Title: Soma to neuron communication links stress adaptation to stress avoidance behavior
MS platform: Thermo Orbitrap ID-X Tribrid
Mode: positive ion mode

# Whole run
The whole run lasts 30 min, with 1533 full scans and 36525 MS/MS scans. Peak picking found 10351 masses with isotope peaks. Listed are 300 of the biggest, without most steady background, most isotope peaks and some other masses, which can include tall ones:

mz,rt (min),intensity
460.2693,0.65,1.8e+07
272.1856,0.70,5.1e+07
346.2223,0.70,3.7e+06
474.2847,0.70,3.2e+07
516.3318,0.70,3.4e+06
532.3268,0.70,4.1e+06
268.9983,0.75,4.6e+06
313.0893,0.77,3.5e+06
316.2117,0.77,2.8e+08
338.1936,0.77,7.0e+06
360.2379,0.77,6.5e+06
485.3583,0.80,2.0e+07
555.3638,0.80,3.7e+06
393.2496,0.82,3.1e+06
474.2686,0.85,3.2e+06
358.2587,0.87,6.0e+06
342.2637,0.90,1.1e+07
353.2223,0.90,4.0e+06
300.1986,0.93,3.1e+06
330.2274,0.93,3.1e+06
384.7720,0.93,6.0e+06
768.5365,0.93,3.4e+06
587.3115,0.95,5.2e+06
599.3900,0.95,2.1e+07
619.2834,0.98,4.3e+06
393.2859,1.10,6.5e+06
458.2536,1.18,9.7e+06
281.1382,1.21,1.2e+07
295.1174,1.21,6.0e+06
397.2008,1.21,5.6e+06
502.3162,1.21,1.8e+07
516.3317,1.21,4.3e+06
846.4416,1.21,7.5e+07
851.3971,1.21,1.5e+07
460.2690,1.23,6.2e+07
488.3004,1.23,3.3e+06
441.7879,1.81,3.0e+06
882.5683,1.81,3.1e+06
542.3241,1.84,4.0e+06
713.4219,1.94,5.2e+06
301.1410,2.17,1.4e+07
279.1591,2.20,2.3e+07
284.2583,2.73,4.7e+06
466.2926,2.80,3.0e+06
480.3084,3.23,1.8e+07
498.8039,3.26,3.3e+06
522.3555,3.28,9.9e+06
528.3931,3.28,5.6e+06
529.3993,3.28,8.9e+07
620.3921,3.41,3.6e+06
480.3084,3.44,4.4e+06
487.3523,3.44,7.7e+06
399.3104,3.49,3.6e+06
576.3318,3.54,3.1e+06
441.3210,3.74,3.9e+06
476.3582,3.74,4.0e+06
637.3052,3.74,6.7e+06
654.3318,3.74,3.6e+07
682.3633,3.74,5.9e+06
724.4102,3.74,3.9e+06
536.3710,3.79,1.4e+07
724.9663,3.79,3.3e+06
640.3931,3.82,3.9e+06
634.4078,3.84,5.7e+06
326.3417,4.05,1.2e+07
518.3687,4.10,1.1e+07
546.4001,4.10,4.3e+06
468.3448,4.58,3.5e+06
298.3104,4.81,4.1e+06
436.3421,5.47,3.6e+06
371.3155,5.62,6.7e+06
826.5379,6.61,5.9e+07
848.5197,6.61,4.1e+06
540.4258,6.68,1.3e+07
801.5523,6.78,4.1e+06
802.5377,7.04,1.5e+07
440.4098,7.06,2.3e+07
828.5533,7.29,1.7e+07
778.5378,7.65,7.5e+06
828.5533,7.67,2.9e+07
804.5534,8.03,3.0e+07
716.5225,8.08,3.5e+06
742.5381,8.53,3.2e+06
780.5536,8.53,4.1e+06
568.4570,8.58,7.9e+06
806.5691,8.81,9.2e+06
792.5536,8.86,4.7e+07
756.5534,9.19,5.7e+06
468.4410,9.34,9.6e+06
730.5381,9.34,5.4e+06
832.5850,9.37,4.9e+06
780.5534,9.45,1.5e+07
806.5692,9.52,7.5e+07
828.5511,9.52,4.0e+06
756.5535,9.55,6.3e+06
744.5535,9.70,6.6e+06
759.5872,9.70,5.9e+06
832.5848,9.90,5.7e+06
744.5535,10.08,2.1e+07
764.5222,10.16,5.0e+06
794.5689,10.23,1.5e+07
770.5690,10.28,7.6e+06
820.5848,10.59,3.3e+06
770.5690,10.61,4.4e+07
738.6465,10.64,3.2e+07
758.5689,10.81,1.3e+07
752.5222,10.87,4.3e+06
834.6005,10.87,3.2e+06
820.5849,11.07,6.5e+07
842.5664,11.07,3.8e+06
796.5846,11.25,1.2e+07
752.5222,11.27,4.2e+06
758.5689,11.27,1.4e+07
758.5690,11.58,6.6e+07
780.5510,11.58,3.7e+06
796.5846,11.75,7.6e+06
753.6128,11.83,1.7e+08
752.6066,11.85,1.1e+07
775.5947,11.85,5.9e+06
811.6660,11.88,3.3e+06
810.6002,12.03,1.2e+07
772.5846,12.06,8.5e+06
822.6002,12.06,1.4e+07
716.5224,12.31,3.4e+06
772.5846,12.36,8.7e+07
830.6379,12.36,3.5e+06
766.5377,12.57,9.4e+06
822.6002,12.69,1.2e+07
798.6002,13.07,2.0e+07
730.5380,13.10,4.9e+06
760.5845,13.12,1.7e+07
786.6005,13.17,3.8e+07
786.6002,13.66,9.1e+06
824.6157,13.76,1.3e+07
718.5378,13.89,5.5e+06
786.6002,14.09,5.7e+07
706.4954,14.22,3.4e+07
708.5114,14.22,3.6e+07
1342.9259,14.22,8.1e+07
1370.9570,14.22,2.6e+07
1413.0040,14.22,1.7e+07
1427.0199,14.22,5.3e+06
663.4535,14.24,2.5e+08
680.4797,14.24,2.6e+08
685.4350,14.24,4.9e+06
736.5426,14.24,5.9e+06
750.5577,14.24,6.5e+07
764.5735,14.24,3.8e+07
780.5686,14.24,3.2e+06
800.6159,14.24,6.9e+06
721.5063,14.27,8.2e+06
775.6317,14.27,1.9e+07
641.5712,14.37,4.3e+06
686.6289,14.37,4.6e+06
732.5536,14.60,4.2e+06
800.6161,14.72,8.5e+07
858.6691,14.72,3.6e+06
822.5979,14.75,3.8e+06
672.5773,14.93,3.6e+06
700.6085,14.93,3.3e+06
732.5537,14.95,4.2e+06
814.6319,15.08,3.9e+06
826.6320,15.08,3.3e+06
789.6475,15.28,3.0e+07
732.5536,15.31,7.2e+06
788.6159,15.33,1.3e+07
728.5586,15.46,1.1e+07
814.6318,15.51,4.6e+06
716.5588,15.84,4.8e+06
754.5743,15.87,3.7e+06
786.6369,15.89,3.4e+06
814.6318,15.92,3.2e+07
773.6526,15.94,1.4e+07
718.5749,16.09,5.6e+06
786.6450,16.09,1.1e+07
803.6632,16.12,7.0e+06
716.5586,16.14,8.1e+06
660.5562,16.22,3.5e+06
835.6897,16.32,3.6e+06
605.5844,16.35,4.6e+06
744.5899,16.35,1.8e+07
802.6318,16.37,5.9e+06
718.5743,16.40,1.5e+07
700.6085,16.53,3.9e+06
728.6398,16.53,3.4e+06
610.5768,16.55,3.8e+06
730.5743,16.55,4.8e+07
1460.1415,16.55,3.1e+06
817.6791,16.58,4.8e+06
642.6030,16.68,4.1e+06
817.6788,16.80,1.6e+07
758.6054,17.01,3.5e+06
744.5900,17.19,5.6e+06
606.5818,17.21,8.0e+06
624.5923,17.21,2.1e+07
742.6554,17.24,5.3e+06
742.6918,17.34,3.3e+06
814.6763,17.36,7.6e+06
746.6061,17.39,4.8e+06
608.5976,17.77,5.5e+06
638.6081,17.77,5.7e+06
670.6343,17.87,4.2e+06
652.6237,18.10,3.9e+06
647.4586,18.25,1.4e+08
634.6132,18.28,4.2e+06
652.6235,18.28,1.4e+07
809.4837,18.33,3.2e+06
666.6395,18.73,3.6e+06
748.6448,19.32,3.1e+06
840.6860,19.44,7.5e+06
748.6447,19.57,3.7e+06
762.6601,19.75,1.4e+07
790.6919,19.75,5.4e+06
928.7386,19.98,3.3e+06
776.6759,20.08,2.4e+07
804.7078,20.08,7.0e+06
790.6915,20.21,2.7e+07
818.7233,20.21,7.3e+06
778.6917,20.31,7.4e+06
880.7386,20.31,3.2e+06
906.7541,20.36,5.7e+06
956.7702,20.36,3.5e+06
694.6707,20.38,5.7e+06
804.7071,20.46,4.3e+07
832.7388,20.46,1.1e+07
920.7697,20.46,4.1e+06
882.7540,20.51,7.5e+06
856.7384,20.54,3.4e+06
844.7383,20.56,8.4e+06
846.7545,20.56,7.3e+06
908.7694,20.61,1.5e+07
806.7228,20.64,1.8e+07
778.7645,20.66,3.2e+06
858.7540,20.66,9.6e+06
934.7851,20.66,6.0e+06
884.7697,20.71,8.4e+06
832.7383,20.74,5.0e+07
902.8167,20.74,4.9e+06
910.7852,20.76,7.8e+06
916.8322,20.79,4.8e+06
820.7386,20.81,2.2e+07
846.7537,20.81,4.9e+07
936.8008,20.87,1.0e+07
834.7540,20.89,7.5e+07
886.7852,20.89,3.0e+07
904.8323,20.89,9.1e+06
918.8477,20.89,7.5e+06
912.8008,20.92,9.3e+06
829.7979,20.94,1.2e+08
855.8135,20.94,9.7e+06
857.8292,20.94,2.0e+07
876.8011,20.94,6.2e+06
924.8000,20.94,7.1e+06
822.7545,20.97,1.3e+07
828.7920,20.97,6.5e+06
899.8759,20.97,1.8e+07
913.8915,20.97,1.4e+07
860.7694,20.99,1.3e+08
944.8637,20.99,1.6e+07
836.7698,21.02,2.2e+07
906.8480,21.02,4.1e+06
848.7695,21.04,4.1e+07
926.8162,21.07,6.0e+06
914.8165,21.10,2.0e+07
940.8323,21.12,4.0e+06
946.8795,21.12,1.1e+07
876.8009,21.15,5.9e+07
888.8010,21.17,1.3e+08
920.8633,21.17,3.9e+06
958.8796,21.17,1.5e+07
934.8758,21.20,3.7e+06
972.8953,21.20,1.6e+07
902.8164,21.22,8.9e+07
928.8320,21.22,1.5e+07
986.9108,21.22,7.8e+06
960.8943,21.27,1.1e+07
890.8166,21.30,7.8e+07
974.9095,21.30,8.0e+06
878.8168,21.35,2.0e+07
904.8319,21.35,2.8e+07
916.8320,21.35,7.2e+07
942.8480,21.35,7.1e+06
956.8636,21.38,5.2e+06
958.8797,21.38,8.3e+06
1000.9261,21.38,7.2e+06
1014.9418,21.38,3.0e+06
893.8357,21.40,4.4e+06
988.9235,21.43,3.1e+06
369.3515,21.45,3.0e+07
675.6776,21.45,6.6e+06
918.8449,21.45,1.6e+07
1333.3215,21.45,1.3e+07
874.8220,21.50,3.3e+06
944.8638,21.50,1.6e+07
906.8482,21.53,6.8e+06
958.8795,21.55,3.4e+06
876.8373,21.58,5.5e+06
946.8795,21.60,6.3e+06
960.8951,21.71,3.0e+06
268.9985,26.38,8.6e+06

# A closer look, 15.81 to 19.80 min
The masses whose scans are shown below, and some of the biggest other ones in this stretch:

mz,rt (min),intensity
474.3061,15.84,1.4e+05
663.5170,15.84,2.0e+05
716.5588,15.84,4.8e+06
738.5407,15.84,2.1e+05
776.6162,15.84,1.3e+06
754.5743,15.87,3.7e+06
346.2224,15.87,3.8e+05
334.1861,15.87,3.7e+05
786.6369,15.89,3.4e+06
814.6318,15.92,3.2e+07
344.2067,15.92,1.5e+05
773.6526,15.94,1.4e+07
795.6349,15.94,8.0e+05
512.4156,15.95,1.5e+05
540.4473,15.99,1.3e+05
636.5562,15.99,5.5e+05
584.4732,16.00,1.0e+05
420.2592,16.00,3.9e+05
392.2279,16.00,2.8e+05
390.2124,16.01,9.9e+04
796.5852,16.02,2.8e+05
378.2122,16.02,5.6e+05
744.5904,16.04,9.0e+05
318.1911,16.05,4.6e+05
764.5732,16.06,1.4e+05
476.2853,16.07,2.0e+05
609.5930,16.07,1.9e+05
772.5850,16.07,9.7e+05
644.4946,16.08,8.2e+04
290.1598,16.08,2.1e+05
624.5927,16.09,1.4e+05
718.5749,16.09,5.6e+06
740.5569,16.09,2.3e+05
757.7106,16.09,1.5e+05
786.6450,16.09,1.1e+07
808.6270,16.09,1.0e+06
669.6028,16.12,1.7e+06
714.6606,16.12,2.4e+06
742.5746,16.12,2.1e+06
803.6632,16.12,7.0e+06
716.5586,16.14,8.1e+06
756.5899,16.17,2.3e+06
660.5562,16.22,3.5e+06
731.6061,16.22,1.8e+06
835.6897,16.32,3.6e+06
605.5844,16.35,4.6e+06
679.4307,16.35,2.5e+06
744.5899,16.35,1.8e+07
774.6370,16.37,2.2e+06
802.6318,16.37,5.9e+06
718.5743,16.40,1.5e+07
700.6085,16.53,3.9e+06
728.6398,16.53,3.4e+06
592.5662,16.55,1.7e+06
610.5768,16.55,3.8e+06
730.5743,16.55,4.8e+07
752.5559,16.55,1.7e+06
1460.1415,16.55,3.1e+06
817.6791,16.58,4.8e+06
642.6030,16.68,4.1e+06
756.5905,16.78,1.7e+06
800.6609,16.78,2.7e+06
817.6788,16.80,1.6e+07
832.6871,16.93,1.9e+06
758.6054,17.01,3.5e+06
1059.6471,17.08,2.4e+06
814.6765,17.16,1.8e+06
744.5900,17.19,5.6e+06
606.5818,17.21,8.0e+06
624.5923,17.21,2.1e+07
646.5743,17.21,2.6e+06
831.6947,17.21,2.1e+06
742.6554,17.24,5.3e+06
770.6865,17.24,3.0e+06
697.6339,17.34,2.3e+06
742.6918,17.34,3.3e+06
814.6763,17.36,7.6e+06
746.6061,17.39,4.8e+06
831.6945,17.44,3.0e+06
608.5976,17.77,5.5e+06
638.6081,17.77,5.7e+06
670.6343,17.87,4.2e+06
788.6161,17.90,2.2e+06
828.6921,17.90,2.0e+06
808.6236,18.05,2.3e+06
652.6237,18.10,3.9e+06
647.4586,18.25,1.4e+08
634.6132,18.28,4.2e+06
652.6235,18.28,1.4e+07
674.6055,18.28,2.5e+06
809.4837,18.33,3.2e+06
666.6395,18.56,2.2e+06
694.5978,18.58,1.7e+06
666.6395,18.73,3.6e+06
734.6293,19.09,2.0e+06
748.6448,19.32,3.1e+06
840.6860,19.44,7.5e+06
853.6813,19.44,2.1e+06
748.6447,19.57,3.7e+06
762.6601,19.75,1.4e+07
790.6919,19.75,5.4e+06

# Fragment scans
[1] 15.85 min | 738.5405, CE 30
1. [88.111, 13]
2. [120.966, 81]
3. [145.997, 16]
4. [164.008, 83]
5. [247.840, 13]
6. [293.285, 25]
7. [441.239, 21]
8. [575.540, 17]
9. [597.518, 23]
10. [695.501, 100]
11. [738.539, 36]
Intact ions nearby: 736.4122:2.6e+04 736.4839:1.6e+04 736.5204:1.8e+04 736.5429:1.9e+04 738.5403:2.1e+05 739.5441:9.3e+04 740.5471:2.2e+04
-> The ion is C40H78NNaO7P+.

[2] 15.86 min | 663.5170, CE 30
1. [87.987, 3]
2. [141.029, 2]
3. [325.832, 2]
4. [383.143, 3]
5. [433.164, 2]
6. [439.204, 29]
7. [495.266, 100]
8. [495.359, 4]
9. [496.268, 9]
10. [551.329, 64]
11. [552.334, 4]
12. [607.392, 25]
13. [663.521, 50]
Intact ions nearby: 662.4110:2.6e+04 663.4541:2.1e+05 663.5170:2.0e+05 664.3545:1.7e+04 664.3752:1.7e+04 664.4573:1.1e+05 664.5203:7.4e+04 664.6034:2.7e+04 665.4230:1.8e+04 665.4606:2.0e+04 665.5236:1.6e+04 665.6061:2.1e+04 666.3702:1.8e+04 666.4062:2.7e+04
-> The ion is C38H72NaO7+. This ion alone may not settle the call. Some main peaks are unassigned, so the spectrum may be mixed. The spectrum may be mixed.

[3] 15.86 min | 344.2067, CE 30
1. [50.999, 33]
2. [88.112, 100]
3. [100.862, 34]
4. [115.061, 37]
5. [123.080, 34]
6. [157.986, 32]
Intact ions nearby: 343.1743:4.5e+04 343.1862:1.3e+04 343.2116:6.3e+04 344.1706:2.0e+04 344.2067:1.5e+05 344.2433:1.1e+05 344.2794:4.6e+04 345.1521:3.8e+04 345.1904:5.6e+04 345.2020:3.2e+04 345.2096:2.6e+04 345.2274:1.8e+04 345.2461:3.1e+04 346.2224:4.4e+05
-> Best ion formula, uncertain: C17H30NO6+. This ion alone may not settle the call. The spectrum may be mixed.

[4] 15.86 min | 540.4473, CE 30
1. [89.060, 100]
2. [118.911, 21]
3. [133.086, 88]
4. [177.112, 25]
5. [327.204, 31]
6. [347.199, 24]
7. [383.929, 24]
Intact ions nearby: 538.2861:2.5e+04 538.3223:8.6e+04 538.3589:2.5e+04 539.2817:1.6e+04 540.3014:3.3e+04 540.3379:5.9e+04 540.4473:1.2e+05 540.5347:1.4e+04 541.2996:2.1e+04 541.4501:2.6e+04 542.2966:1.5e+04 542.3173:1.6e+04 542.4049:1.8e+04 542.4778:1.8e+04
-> Tentatively CCCCCCCCCCCCCCOCCOCCOCCOCCOCCOCCOCCO or a related isomer (C28H58O8, [M+NH4]+). (p = 0.58) Likely class: Organooxygen compounds.

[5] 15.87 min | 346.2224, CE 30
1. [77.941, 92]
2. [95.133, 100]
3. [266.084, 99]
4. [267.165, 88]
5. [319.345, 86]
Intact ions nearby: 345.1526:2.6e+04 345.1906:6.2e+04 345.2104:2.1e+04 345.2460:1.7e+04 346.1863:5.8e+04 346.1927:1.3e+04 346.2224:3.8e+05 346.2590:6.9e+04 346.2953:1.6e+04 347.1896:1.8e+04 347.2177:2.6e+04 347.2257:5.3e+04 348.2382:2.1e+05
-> Best ion formula, uncertain: C17H32NO6+. A better scan would help confirm this. Some main peaks are unassigned, so the spectrum may be mixed.

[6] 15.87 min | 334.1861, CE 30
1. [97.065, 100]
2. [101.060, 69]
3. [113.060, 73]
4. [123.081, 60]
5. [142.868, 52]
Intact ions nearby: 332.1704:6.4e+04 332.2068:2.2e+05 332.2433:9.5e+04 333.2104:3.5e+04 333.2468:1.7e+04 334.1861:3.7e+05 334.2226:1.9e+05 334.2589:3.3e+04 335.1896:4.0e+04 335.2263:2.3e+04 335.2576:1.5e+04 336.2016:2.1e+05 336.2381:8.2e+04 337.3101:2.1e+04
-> The ion is C15H28NO7+. A better scan would help confirm this. (p = 0.90).
Peak assignments: 113.060: C6H9O2+; 101.060: C5H9O2+; 97.065: C6H9O+

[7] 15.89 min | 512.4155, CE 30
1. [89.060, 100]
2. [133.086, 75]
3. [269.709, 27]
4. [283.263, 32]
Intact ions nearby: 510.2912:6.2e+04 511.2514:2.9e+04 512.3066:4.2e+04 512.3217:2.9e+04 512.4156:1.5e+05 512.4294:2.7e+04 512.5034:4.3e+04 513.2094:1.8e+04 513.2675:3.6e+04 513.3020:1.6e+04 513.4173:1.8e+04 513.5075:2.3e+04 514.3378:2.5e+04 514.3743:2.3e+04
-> C26H58NO8+; most likely C26H54O8 as [M+NH4]+. No structure assigned. (p = 0.72) The spectrum may be mixed.
Structure candidates for C26H54O8 [M+NH4]+, most likely first: 0.26 Dodecylheptaglycol, CCCCCCCCCCCCOCCOCCOCCOCCOCCOCCOCCO; 0.09 CCCCCCOCCOCCOCCOCCOCCOCCOCCOCCCCCC; 0.08 CCCCCCCOCCOCCOCCOCCOCCOCCOCCOCCCCC; 0.57 not listed
Peak assignments: 133.086: C6H13O3+; 89.060: C4H9O2+

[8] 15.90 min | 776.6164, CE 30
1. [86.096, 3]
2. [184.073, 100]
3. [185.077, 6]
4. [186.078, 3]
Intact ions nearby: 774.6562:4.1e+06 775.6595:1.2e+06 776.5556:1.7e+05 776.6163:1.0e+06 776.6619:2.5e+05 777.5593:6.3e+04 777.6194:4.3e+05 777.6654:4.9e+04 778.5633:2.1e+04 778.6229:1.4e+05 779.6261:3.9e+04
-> phosphatidylcholine; PC 35:0; C43H86NO8P; [M+H]+.
Peak assignments: 184.073: C5H15NO4P+

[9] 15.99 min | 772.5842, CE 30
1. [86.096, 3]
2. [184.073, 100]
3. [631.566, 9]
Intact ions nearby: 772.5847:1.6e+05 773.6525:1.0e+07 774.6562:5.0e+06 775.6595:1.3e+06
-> The ion is C43H83NO8P+. (p = 1.00).
Peak assignments: 631.566: C41H75O4+; 184.073: C5H15NO4P+

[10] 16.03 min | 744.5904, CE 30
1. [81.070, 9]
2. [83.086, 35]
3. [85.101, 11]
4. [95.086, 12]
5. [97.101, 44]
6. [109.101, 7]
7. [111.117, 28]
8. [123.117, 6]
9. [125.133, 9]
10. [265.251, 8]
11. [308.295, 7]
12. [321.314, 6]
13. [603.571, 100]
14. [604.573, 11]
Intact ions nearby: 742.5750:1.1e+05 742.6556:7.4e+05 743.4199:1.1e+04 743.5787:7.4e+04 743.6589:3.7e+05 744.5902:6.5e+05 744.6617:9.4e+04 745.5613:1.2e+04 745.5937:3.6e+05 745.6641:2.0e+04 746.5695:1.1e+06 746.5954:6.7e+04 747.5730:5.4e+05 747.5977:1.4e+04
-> The ion is C42H83NO7P+. (p = 1.00).
Peak assignments: 603.571: C40H75O3+; 321.314: C22H41O+; 308.295: C20H38NO+; 265.251: C18H33O+; 125.133: C9H17+; 123.117: C9H15+; 111.117: C8H15+; 109.101: C8H13+; 97.101: C7H13+; 95.086: C7H11+; 85.101: C6H13+; 83.086: C6H11+; 81.070: C6H9+

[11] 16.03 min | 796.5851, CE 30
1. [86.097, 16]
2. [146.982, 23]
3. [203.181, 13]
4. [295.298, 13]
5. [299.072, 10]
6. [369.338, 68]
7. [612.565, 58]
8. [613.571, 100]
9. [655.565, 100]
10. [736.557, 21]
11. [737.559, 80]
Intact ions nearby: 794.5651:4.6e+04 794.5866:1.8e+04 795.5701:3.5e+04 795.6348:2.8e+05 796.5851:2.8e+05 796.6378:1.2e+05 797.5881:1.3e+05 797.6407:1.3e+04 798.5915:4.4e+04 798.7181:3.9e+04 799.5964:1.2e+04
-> C45H83NO8P+; most likely C45H82NO8P as [M+H]+. No structure assigned. (p = 0.96). Likely class: Glycerophospholipids.
Peak assignments: 655.565: C43H75O4+; 369.338: C26H43N+•; 86.097: C5H12N+

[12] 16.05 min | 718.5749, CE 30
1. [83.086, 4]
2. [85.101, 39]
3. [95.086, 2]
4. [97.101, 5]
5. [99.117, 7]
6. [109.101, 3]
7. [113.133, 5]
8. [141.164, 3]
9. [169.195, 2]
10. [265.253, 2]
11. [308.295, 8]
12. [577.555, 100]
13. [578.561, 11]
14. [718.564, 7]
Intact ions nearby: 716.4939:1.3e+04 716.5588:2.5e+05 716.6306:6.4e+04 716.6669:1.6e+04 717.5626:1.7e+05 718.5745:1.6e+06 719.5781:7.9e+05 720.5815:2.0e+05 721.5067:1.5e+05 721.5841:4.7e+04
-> The ion is C40H81NO7P+. (p = 0.99).
Peak assignments: 577.555: C38H73O3+; 308.295: C20H38NO+; 113.133: C8H17+; 99.117: C7H15+; 97.101: C7H13+; 85.101: C6H13+

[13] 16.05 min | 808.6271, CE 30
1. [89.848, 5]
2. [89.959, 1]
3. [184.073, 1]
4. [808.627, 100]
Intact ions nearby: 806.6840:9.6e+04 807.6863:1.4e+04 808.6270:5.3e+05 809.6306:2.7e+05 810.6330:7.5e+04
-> The ion is C45H87NNaO9+. This ion alone may not settle the call.

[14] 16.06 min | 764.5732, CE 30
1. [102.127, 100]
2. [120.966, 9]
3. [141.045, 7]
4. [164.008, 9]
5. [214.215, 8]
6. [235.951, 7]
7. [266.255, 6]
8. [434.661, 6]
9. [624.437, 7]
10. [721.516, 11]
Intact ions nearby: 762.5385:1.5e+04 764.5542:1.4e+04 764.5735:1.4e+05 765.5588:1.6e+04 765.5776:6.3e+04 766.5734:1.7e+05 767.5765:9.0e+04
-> By mass alone: 141.045 C9H5N2+, 102.127 C6H16N+.

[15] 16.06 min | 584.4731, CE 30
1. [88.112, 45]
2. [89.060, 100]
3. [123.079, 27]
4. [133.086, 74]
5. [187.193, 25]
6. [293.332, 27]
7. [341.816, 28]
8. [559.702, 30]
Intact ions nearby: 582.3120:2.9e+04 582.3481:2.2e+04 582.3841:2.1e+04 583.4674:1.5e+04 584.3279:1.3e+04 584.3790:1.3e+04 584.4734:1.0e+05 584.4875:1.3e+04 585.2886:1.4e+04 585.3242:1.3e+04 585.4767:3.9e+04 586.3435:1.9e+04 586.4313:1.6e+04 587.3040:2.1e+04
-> Best ion formula, uncertain: C30H66NO9+. (p = 0.69).
Peak assignments: 133.086: C6H13O3+; 123.079: C8H11O+; 89.060: C4H9O2+

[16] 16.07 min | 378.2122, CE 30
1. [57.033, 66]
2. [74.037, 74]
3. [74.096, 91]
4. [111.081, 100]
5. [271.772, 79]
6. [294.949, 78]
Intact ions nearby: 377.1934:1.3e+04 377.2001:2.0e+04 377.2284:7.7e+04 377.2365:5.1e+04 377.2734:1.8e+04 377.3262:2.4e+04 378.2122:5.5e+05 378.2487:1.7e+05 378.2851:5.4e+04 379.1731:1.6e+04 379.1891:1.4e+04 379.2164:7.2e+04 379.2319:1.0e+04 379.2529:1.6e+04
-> The ion is C17H32NO8+. A better scan would help confirm this. (p = 0.96).
Peak assignments: 111.081: C7H11O+; 57.033: C3H5O+

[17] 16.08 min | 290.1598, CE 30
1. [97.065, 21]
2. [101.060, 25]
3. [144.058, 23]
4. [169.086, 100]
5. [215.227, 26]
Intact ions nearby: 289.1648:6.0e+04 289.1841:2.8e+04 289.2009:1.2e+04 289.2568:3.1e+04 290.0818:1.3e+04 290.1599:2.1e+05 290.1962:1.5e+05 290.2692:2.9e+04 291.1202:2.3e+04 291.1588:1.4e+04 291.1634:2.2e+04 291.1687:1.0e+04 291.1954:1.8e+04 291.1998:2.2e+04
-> C13H24NO6+; most likely C13H20O6 as [M+NH4]+. No structure assigned. A better scan would help confirm this. (p = 0.79).
Peak assignments: 169.086: C9H13O3+; 101.060: C5H9O2+; 97.065: C6H9O+

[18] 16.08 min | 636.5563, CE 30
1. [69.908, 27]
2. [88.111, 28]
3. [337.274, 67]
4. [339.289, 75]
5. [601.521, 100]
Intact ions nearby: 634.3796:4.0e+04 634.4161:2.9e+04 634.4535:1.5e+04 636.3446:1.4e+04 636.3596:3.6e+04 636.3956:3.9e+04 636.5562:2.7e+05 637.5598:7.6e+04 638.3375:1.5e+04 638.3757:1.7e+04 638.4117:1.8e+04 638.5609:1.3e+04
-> The ion is C39H74NO5+. (p = 0.99). Likely class: Glycerolipids.
Peak assignments: 339.289: C21H39O3+; 337.274: C21H37O3+

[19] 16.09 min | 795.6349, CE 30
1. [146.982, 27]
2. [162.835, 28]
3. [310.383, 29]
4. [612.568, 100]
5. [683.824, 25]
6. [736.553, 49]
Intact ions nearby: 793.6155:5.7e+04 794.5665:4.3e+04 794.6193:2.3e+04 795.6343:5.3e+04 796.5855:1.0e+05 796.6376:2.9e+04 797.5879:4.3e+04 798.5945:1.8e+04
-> A weak lead: SM 39:1;O2, C44H89N2O6P, [M+Na]+.

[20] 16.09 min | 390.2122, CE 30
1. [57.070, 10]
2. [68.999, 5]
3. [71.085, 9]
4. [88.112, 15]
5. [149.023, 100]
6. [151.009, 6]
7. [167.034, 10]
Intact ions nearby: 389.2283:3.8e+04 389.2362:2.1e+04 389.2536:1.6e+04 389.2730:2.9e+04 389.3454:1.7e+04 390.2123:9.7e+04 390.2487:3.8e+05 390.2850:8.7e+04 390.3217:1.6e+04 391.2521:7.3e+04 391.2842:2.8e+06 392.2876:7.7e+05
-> By mass alone: 88.112 C5H14N+, 71.085 C5H11+, 57.070 C4H9+. The spectrum may be mixed.

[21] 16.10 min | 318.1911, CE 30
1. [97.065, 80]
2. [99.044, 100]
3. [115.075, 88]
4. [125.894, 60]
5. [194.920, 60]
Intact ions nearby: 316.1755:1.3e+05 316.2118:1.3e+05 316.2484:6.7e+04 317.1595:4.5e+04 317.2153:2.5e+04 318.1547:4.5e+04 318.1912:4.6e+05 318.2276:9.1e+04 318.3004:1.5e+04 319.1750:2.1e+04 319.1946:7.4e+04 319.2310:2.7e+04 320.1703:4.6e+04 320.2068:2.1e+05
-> Best ion formula, uncertain: C15H28NO6+. (p = 0.67).
Peak assignments: 115.075: C6H11O2+; 99.044: C5H7O2+; 97.065: C6H9O+

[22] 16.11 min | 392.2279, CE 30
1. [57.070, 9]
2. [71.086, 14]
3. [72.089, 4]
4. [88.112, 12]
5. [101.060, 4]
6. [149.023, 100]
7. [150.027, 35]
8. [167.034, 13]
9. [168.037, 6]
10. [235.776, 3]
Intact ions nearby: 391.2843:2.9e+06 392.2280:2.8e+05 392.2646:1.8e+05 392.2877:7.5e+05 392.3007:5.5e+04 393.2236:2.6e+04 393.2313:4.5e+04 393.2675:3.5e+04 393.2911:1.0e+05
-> Best ion formula, uncertain: C18H34NO8+. The call may need more than this one scan. (p = 0.73) The spectrum may be mixed.
Peak assignments: 167.034: C8H7O4+; 149.023: C8H5O3+; 101.060: C5H9O2+; 71.086: C5H11+; 57.070: C4H9+

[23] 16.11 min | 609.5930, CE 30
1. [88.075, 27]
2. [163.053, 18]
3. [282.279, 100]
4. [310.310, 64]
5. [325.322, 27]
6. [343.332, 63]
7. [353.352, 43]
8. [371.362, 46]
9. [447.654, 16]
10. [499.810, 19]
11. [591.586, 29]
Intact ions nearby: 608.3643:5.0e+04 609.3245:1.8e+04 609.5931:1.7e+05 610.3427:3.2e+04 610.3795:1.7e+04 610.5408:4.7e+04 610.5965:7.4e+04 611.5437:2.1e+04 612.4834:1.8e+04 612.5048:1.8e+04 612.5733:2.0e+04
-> C38H77N2O3+; most likely C38H76N2O3 as [M+H]+. No structure assigned. (p = 0.96). Likely class: Fatty Acyls.
Peak assignments: 371.362: C22H47N2O2+; 353.352: C22H45N2O+; 343.332: C20H43N2O2+; 325.322: C20H41N2O+; 310.310: C20H40NO+; 282.279: C18H36NO+; 88.075: C4H10NO+

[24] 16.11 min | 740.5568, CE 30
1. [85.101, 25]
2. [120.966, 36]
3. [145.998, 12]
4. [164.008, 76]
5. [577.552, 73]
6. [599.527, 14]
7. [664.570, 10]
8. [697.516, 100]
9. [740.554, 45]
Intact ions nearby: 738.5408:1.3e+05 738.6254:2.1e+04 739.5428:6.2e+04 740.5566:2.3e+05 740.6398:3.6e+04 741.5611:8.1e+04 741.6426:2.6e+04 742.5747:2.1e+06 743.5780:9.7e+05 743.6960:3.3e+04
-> Best ion formula, uncertain: C40H80NNaO7P+. (p = 0.81).
Peak assignments: 740.554: C40H80NNaO7P+ (precursor); 577.552: C36H74NaO3+; 164.008: C2H8NNaO4P+; 145.998: C2H6NNaO3P+; 85.101: C6H13+

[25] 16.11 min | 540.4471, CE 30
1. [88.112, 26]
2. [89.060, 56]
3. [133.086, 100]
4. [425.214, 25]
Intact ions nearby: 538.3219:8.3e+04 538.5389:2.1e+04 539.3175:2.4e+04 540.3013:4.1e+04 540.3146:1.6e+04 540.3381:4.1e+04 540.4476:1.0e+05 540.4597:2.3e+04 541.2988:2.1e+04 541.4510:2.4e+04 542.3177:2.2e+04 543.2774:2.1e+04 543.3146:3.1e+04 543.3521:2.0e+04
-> Best ion formula, uncertain: C28H62NO8+. (p = 0.71) The spectrum may be mixed.

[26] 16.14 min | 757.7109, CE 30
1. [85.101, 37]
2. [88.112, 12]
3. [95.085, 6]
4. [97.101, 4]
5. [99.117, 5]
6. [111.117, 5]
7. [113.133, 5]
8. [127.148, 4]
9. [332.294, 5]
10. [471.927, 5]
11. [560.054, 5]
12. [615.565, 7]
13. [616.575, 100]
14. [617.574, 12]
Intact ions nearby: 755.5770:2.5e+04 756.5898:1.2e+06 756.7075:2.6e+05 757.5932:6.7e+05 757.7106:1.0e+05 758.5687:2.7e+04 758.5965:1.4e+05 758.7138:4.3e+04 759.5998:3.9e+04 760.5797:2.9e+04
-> By mass alone: 111.117 C8H15+, 99.117 C7H15+, 95.085 C7H11+, 88.112 C5H14N+, 85.101 C6H13+. The spectrum may be mixed.

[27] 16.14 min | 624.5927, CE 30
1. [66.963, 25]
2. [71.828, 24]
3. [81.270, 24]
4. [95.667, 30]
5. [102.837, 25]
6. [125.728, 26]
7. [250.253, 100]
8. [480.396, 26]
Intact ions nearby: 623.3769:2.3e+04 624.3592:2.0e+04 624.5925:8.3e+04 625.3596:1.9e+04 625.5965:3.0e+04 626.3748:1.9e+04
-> A weak lead: Cer 39:1;O3, C39H77NO4, [M+H]+. Some main peaks are unassigned, so the spectrum may be mixed.

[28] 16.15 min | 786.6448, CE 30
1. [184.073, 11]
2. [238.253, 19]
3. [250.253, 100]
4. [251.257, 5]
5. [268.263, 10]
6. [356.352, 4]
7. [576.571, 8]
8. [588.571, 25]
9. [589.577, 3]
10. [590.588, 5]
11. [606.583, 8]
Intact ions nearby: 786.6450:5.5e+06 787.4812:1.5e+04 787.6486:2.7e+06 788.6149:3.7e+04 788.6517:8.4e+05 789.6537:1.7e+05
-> [M+H]+ of HexCer 39:1;O3, C45H87NO9. (p = 0.96).
Peak assignments: 606.583: C39H76NO3+; 590.588: C39H76NO2+; 588.571: C39H74NO2+; 576.571: C38H74NO2+; 268.263: C17H34NO+; 250.253: C17H32N+; 238.253: C16H32N+

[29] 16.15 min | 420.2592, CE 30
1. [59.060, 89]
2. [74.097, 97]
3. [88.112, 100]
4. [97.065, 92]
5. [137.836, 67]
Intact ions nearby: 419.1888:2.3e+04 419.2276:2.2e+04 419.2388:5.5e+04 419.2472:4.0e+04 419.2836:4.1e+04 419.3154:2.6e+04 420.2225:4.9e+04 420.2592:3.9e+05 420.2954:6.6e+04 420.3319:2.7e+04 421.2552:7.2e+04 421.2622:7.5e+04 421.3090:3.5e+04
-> Best ion formula, uncertain: C20H38NO8+. A better scan would help confirm this. (p = 0.71).
Peak assignments: 97.065: C6H9O+; 88.112: C5H14N+; 74.097: C4H12N+

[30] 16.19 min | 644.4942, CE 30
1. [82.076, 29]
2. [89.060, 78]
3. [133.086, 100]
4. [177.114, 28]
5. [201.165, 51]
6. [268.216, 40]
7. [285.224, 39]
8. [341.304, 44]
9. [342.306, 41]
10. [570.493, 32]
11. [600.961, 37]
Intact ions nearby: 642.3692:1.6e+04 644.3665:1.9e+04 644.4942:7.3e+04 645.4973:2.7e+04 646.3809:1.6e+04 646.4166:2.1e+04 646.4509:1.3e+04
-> Best ion formula, uncertain: C32H70NO11+.

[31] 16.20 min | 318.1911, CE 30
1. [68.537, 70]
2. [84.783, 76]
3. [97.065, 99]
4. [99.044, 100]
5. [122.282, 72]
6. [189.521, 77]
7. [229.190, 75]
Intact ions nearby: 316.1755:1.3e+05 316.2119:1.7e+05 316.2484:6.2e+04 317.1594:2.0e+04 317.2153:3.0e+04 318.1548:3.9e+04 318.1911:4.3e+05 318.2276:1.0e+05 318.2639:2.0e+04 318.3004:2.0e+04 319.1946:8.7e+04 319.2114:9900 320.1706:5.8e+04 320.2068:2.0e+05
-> The ion is C15H28NO6+. A better scan would help confirm this. Some main peaks are unassigned, so the spectrum may be mixed.

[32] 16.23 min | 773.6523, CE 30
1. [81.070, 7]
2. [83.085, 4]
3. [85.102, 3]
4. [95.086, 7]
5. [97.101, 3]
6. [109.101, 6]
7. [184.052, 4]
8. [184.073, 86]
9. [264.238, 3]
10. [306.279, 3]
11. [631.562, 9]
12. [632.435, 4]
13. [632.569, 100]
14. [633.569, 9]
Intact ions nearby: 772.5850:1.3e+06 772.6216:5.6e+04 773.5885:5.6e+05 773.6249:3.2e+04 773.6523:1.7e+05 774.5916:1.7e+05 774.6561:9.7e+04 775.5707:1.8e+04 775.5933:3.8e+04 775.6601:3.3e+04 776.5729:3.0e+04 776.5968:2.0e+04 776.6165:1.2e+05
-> Appears at about the same time as scan 19, and the two masses fit one molecule, C44H89N2O6P, as [M+Na]+ there and [M+H]+ here. That would make the ion C44H90N2O6P+.

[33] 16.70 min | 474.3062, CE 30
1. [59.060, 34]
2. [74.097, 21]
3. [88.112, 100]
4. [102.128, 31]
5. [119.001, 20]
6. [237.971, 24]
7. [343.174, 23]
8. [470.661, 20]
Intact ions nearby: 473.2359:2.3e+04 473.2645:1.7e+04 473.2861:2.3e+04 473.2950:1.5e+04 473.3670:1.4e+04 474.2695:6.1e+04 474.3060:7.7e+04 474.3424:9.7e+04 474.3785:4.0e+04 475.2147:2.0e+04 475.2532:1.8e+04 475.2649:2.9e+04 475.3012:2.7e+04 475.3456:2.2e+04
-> By mass alone: 102.128 C6H16N+, 88.112 C5H14N+, 74.097 C4H12N+, 59.060 C2H7N2+. The spectrum may be mixed.

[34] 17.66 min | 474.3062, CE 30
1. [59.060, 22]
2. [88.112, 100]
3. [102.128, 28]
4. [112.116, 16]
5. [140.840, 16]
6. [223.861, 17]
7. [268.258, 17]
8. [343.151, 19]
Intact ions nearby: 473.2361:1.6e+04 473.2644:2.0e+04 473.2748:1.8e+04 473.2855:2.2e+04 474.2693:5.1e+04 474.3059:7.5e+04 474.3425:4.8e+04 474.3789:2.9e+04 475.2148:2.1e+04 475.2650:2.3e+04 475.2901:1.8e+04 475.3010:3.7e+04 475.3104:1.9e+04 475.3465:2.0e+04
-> By mass alone: 102.128 C6H16N+, 88.112 C5H14N+, 59.060 C2H7N2+. The spectrum may be mixed.

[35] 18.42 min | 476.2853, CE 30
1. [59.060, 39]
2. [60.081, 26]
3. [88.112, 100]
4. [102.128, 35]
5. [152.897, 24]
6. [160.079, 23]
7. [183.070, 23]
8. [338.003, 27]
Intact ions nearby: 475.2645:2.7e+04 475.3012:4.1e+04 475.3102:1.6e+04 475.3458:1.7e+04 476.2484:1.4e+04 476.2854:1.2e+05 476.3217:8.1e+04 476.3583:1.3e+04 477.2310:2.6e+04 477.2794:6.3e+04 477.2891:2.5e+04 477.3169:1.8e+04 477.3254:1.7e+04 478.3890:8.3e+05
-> By mass alone: 102.128 C6H16N+, 88.112 C5H14N+, 60.081 C3H10N+, 59.060 C2H7N2+. The spectrum may be mixed.

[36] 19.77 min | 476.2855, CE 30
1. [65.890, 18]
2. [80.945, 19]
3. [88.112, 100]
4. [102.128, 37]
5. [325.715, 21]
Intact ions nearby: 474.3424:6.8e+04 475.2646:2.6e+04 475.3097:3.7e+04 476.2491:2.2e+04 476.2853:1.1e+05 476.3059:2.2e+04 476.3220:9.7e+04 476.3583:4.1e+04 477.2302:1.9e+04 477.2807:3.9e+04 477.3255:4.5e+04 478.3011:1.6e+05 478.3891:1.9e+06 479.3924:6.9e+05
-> By mass alone: 102.128 C6H16N+, 88.112 C5H14N+. Ranked ion formulas (unconfirmed): C23H42NO9+, score 0.30. The spectrum may be mixed.

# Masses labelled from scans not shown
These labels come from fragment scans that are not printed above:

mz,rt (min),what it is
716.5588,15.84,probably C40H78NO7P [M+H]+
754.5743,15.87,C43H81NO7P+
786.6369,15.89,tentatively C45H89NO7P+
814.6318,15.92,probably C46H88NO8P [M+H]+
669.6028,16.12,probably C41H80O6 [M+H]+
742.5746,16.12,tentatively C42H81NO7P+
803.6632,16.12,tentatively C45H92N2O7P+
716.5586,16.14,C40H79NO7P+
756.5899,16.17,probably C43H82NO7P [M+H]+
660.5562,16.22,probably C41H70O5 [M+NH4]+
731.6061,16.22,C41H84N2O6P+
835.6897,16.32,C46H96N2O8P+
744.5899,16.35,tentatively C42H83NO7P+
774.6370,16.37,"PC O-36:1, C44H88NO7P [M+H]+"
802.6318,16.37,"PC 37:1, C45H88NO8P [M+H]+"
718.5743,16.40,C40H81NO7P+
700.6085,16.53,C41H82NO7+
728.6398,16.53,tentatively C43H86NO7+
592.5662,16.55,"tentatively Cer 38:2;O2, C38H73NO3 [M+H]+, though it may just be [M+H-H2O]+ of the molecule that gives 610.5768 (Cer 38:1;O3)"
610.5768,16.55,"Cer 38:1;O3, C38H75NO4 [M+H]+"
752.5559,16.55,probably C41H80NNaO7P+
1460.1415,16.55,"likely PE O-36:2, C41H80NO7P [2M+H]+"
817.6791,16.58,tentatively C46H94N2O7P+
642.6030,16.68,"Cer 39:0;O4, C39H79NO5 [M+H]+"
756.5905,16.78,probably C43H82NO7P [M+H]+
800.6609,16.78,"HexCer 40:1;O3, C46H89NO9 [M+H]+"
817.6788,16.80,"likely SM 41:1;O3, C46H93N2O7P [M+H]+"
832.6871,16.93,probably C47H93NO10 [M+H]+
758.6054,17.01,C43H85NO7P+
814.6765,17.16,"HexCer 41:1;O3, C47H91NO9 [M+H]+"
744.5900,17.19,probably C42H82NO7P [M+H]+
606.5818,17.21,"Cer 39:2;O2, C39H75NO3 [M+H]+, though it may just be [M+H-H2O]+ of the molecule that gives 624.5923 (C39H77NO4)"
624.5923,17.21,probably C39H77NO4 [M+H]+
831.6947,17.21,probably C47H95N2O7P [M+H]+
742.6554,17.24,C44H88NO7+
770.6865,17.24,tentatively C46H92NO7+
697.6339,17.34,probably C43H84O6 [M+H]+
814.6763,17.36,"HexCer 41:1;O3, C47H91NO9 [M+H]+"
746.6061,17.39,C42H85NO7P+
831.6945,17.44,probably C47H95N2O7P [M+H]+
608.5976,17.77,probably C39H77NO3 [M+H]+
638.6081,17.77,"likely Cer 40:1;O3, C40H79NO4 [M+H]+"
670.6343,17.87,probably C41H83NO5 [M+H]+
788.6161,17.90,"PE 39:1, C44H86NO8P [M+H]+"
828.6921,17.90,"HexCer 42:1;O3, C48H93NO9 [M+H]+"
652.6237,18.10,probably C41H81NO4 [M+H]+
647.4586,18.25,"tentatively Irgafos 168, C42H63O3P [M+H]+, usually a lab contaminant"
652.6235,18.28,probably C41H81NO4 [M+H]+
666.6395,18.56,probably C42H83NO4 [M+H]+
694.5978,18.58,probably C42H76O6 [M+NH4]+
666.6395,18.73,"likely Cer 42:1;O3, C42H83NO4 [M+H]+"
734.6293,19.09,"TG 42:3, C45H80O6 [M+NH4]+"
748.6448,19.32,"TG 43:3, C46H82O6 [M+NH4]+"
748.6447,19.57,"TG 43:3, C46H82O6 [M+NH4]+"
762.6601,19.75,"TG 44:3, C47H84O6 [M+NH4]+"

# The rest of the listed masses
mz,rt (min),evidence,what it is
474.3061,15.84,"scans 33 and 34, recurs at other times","unassigned (perhaps background, or a peak's tail)"
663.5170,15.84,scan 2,probably C38H72NaO7+ (the spectrum may be mixed)
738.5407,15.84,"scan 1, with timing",probably [M+Na]+ of the molecule that gives 716.5588 (C40H78NO7P)
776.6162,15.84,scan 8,"PC 35:0, C43H86NO8P [M+H]+"
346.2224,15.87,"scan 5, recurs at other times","tentatively C17H32NO6+ (the spectrum may be mixed) (perhaps background, or a peak's tail)"
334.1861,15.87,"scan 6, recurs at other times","probably C15H28NO7+ (perhaps background, or a peak's tail)"
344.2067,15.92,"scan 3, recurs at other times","tentatively C17H30NO6+ (the spectrum may be mixed) (perhaps background, or a peak's tail)"
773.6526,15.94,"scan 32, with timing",probably [M+H]+ of the molecule that gives 795.6349 (tentatively SM 39:1;O2)
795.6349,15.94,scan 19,"tentatively SM 39:1;O2, C44H89N2O6P [M+Na]+"
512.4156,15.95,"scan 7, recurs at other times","probably C26H54O8 [M+NH4]+ (the spectrum may be mixed) (perhaps background, or a peak's tail)"
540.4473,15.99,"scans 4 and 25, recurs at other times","tentatively CCCCCCCCCCCCCCOCCOCCOCCOCCOCCOCCOCCO or an isomer, C28H58O8 [M+NH4]+, usually a lab contaminant (perhaps background, or a peak's tail)"
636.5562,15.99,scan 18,C39H74NO5+
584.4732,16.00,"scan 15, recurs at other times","tentatively C30H66NO9+ (perhaps background, or a peak's tail)"
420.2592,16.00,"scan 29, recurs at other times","tentatively C20H38NO8+ (perhaps background, or a peak's tail)"
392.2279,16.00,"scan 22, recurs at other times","tentatively C18H34NO8+ (the spectrum may be mixed) (perhaps background, or a peak's tail)"
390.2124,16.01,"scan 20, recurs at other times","unassigned (perhaps background, or a peak's tail)"
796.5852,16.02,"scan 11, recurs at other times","probably C45H82NO8P [M+H]+ (perhaps background, or a peak's tail)"
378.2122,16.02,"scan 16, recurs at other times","probably C17H32NO8+ (perhaps background, or a peak's tail)"
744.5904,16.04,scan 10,C42H83NO7P+
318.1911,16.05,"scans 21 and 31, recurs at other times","tentatively C15H28NO6+ (perhaps background, or a peak's tail)"
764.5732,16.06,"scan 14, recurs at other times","unassigned (perhaps background, or a peak's tail)"
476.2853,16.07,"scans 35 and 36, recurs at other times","unassigned (perhaps background, or a peak's tail)"
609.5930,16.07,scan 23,probably C38H76N2O3 [M+H]+
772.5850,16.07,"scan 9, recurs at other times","C43H83NO8P+ (perhaps background, or a peak's tail)"
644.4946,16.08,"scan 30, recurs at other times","tentatively C32H70NO11+ (perhaps background, or a peak's tail)"
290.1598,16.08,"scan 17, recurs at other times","probably C13H20O6 [M+NH4]+ (perhaps background, or a peak's tail)"
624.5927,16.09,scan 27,"tentatively Cer 39:1;O3, C39H77NO4 [M+H]+ (the spectrum may be mixed)"
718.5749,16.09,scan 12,C40H81NO7P+
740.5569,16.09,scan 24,tentatively C40H80NNaO7P+
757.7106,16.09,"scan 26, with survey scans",probably an isotope peak of 756.7076
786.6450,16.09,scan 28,"HexCer 39:1;O3, C45H87NO9 [M+H]+"
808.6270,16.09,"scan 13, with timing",probably [M+Na]+ of the molecule that gives 786.6450 (HexCer 39:1;O3)
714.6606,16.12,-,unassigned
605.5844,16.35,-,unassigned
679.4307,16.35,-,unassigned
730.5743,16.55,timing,probably [M+H]+ of the molecule that gives 1460.1415 (likely PE O-36:2)
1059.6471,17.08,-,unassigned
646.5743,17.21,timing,probably [M+Na]+ of the molecule that gives 624.5923 (C39H77NO4)
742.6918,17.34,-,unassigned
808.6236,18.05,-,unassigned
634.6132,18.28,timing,probably [M+H-H2O]+ of the molecule that gives 652.6235 (C41H81NO4)
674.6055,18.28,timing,probably [M+Na]+ of the molecule that gives 652.6235 (C41H81NO4)
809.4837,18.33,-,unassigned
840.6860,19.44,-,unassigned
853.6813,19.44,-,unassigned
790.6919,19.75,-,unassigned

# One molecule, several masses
- At 15.84 min, 2 masses probably come from one molecule, C40H78NO7P: 716.5588 [M+H]+ and 738.5407 [M+Na]+.
- At 15.94 min, 2 masses probably come from one molecule, tentatively SM 39:1;O2 (C44H89N2O6P): 795.6349 [M+Na]+ and 773.6526 [M+H]+.
- At 16.09 min, 2 masses probably come from one molecule, HexCer 39:1;O3 (C45H87NO9): 786.6450 [M+H]+ and 808.6270 [M+Na]+.
- At 16.55 min, 2 masses probably come from one molecule, likely PE O-36:2 (C41H80NO7P): 1460.1415 [2M+H]+ and 730.5743 [M+H]+.
- At 17.21 min, 2 masses probably come from one molecule, C39H77NO4: 624.5923 [M+H]+ and 646.5743 [M+Na]+.
- At 18.28 min, 3 masses probably come from one molecule, C41H81NO4: 652.6235 [M+H]+, 674.6055 [M+Na]+ and 634.6132 [M+H-H2O]+.